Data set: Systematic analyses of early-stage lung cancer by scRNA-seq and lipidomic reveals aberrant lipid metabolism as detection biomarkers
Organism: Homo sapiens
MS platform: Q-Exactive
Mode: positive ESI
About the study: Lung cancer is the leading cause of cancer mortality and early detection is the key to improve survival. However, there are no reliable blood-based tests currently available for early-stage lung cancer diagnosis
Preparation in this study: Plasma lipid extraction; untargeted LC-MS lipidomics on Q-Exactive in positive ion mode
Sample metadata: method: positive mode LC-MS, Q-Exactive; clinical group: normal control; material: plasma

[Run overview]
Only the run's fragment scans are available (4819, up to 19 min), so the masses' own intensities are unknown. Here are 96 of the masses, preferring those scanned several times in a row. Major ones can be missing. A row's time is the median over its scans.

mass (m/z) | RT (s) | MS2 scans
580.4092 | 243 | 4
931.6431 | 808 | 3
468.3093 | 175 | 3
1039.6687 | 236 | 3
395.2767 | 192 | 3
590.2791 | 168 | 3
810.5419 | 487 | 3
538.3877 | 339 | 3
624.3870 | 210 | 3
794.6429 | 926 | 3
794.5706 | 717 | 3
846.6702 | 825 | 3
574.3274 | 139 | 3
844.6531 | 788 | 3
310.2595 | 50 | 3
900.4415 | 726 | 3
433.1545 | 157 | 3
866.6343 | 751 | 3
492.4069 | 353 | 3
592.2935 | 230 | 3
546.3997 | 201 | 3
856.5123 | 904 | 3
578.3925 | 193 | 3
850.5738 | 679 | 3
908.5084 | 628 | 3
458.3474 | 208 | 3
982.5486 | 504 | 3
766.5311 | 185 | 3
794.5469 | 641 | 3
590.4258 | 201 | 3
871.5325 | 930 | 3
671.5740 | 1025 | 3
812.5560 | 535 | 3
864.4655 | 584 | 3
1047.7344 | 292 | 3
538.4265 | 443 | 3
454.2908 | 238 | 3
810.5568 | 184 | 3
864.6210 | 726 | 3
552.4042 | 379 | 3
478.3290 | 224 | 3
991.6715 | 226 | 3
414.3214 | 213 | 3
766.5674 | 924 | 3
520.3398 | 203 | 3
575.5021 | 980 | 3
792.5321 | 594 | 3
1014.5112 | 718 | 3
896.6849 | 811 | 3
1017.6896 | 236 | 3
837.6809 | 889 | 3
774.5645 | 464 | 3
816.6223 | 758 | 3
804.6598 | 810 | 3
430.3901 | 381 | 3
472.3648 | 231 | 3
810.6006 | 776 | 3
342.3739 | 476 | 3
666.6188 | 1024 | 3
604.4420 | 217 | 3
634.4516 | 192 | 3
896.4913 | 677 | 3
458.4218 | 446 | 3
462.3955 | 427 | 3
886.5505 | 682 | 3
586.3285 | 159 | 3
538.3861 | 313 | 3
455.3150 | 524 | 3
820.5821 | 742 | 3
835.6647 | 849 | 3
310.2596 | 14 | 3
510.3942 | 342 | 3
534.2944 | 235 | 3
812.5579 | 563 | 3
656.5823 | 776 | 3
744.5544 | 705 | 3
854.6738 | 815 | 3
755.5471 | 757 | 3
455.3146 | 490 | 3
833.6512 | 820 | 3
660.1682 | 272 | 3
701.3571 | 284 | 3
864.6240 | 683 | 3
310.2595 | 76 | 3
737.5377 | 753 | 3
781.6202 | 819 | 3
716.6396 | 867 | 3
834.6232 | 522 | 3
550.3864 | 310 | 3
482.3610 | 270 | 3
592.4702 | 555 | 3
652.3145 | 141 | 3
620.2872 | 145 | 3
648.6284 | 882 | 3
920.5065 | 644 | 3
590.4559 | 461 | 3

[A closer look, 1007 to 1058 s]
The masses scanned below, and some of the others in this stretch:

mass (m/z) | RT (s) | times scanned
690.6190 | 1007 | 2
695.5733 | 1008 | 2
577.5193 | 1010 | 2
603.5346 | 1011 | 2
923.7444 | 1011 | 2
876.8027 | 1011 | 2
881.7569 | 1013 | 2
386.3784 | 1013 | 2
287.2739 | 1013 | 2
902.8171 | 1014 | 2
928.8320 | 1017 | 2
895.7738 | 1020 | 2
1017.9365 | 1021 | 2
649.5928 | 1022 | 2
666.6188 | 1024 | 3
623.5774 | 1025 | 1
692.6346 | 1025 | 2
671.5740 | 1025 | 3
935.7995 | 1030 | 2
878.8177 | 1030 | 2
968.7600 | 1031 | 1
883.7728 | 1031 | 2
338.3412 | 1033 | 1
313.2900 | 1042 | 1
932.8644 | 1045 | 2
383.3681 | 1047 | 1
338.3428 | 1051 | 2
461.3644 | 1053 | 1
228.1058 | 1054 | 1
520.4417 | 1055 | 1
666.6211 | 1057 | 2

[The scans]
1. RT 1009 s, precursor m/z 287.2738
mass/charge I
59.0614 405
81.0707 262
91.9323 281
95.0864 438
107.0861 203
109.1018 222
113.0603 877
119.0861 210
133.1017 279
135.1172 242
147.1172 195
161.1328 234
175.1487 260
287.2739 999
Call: Composition C21H35+; not identified further. This scan alone may not settle the call. Estimated probability 0.94.
Fragment ions: 81.0707 C6H9+; 95.0864 C7H11+; 107.0861 C8H11+; 109.1018 C8H13+; 119.0861 C9H11+; 133.1017 C10H13+; 135.1172 C10H15+; 147.1172 C11H15+; 161.1328 C12H17+; 175.1487 C13H19+; 287.2739 C21H35+ (precursor)

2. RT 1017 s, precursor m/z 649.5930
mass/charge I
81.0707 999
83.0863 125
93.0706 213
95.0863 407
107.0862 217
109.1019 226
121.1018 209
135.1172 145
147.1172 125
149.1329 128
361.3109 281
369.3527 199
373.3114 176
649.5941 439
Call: A weak lead: CE 18:2, C45H76O2, [M+H]+. Estimated probability 0.54.
Fragment ions: 81.0707 C6H9+; 83.0863 C6H11+; 93.0706 C7H9+; 95.0863 C7H11+; 107.0862 C8H11+; 109.1019 C8H13+; 121.1018 C9H13+; 135.1172 C10H15+; 147.1172 C11H15+; 149.1329 C11H17+; 361.3109 C24H41O2+; 369.3527 C27H45+; 373.3114 C25H41O2+; 649.5941 C45H77O2+ (precursor)

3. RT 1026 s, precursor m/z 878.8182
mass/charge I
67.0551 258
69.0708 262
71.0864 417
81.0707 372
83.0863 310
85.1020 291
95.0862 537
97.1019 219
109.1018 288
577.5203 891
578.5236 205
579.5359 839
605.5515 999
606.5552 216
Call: Lipid: TG 52:1 (C55H104O6, [M+NH4]+).
Fragment ions: 67.0551 C5H7+; 69.0708 C5H9+; 71.0864 C5H11+; 81.0707 C6H9+; 83.0863 C6H11+; 85.1020 C6H13+; 95.0862 C7H11+; 97.1019 C7H13+; 109.1018 C8H13+; 577.5203 C37H69O4+; 579.5359 C37H71O4+; 605.5515 C39H73O4+

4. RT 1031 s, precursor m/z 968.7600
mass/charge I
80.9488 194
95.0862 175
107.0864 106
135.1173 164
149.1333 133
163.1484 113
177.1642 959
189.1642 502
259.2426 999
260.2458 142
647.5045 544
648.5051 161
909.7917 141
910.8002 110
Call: Fragments with one fitting formula: 149.1333 C11H17+, 135.1173 C10H15+, 107.0864 C8H11+, 95.0862 C7H11+.

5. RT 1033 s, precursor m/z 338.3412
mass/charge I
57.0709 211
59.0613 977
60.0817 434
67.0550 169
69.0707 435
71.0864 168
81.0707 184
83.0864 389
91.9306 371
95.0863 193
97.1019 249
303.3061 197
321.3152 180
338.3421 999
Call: Ion C22H44NO+, likely [M+H]+ of C22H43NO; structure open. Estimated probability 0.81.
Fragment ions: 57.0709 C4H9+; 60.0817 C3H10N+; 67.0550 C5H7+; 69.0707 C5H9+; 71.0864 C5H11+; 81.0707 C6H9+; 83.0864 C6H11+; 95.0863 C7H11+; 97.1019 C7H13+; 303.3061 C22H39+; 321.3152 C22H41O+; 338.3421 C22H44NO+ (precursor)

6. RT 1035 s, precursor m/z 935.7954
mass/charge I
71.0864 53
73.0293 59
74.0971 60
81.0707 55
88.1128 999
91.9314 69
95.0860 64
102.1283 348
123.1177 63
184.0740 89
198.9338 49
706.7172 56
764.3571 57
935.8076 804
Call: Fragments with one fitting formula: 123.1177 C9H15+, 102.1283 C6H16N+, 95.0860 C7H11+, 88.1128 C5H14N+, 81.0707 C6H9+, 74.0971 C4H12N+, 73.0293 C3H5O2+, 71.0864 C5H11+.

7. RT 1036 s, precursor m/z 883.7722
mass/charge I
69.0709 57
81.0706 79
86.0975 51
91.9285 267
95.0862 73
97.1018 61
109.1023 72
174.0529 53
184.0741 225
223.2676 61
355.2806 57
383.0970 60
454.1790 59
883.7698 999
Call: Comes out with scan 3, and together they fit one molecule, C55H104O6, as [M+NH4]+ there and [M+Na]+ here. Going by this scan only: Fragments with one fitting formula: 109.1023 C8H13+, 97.1018 C7H13+, 95.0862 C7H11+, 86.0975 C5H12N+, 81.0706 C6H9+, 69.0709 C5H9+.

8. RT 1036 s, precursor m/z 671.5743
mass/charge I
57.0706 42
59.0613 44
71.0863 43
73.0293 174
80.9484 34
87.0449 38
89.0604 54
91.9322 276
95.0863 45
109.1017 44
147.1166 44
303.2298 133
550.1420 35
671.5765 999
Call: This mass peaks at the same time as that of scan 2, and together they fit one molecule, C45H76O2, as [M+H]+ there and [M+Na]+ here. So this ion is probably C45H76NaO2+.
Fragment ions: 57.0706 C4H9+; 71.0863 C5H11+; 73.0293 C3H5O2+; 87.0449 C4H7O2+; 95.0863 C7H11+; 109.1017 C8H13+; 303.2298 C18H32NaO2+; 671.5765 C45H76NaO2+ (precursor)

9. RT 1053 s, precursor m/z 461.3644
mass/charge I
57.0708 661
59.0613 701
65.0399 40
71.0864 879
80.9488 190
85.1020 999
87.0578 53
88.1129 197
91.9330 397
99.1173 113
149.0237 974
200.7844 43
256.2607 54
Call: Tentatively CC(C)CCCCCCCCOC(=O)c1ccccc1C(=O)OCCCCCCCC(C)C or a related isomer (C29H48O4, [M+H]+). Estimated probability 0.51.
Ranked candidates for C29H48O4 [M+H]+: 0.08 CC(C)CCCCCCCCOC(=O)c1ccccc1C(=O)OCCCCCCCC(C)C; 0.08 1-O-decyl 2-O-undecyl benzene-1,2-dicarboxylate, CCCCCCCCCCCOC(=O)c1ccccc1C(=O)OCCCCCCCCCC; 0.05 CC(C)CCCCCCCCCCOC(=O)c1ccccc1C(=O)OCCCCCC(C)C; 0.04 1-O-decyl 2-O-(9-methyldecyl) benzene-1,2-dicarboxylate, CCCCCCCCCCOC(=O)c1ccccc1C(=O)OCCCCCCCCC(C)C; 0.03 2-O-(8-methylnonyl) 1-O-undecyl benzene-1,2-dicarboxylate, CCCCCCCCCCCOC(=O)c1ccccc1C(=O)OCCCCCCCC(C)C; 0.72 other
Fragment ions: 57.0708 C4H9+; 65.0399 C5H5+; 71.0864 C5H11+; 85.1020 C6H13+; 99.1173 C7H15+; 149.0237 C8H5O3+

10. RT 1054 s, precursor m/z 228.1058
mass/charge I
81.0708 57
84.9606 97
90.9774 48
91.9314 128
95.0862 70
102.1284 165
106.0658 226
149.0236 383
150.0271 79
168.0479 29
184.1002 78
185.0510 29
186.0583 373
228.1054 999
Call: Best ion formula, uncertain: C11H18NO2S+. This spectrum alone may not be enough to confirm it.

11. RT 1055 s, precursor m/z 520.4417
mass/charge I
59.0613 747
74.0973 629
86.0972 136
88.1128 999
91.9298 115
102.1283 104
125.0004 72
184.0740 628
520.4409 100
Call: Fragments with one fitting formula: 102.1283 C6H16N+, 88.1128 C5H14N+, 86.0972 C5H12N+, 74.0973 C4H12N+, 59.0613 C2H7N2+.

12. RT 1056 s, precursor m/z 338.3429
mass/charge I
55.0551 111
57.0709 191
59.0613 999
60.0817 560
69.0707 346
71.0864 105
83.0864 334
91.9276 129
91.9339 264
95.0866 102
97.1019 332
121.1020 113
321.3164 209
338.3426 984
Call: Ion C22H44NO+, likely [M+H]+ of C22H43NO; structure open. Estimated probability 0.81.
Fragment ions: 55.0551 C4H7+; 57.0709 C4H9+; 60.0817 C3H10N+; 69.0707 C5H9+; 71.0864 C5H11+; 83.0864 C6H11+; 95.0866 C7H11+; 97.1019 C7H13+; 121.1020 C9H13+; 321.3164 C22H41O+; 338.3426 C22H44NO+ (precursor)

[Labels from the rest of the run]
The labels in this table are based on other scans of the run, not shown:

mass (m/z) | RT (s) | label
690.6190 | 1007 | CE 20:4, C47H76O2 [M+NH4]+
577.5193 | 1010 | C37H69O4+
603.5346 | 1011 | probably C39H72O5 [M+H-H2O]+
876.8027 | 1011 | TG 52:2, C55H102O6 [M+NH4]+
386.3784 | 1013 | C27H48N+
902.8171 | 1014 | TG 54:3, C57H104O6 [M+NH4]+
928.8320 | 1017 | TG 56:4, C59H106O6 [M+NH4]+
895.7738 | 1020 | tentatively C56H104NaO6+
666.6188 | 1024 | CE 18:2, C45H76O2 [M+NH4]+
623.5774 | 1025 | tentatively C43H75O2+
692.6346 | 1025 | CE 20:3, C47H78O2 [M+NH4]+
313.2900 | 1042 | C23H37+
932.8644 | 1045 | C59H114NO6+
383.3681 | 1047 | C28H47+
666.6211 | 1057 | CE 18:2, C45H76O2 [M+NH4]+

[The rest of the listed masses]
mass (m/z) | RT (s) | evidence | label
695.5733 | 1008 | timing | probably [M+Na]+ of the molecule that gives 690.6190 (CE 20:4)
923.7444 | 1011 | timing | probably [M+K]+ of the molecule that gives 902.8171 (TG 54:3)
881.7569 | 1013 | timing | probably [M+Na]+ of the molecule that gives 876.8027 (TG 52:2)
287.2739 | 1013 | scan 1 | probably C21H35+
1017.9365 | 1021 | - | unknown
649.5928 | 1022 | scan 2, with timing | probably [M+H]+ of the molecule that gives 666.6188 (CE 18:2)
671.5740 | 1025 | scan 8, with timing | probably [M+Na]+ of the molecule that gives 666.6188 (CE 18:2)
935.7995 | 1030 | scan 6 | unknown
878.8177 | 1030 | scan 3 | TG 52:1, C55H104O6 [M+NH4]+
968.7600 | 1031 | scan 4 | unknown
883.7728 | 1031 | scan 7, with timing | probably [M+Na]+ of the molecule that gives 878.8177 (TG 52:1)
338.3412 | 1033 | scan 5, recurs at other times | probably C22H43NO [M+H]+ (perhaps background, or a peak's tail)
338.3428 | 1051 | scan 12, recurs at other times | probably C22H43NO [M+H]+ (perhaps background, or a peak's tail)
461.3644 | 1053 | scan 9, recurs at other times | tentatively CC(C)CCCCCCCCOC(=O)c1ccccc1C(=O)OCCCCCCCC(C)C or an isomer, C29H48O4 [M+H]+, usually a lab contaminant (perhaps background, or a peak's tail)
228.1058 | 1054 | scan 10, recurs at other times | tentatively C11H18NO2S+ (perhaps background, or a peak's tail)
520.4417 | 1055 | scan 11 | unknown

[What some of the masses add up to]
- At 1007 s, 2 masses probably come from one molecule, CE 20:4 (C47H76O2): 690.6190 [M+NH4]+ and 695.5733 [M+Na]+.
- At 1011 s, 2 masses probably come from one molecule, TG 52:2 (C55H102O6): 876.8027 [M+NH4]+ and 881.7569 [M+Na]+.
- At 1014 s, 2 masses probably come from one molecule, TG 54:3 (C57H104O6): 902.8171 [M+NH4]+ and 923.7444 [M+K]+.
- At 1024 s, 3 masses probably come from one molecule, CE 18:2 (C45H76O2): 666.6188 [M+NH4]+, 649.5928 [M+H]+ and 671.5740 [M+Na]+.
- At 1030 s, 2 masses probably come from one molecule, TG 52:1 (C55H104O6): 878.8177 [M+NH4]+ and 883.7728 [M+Na]+.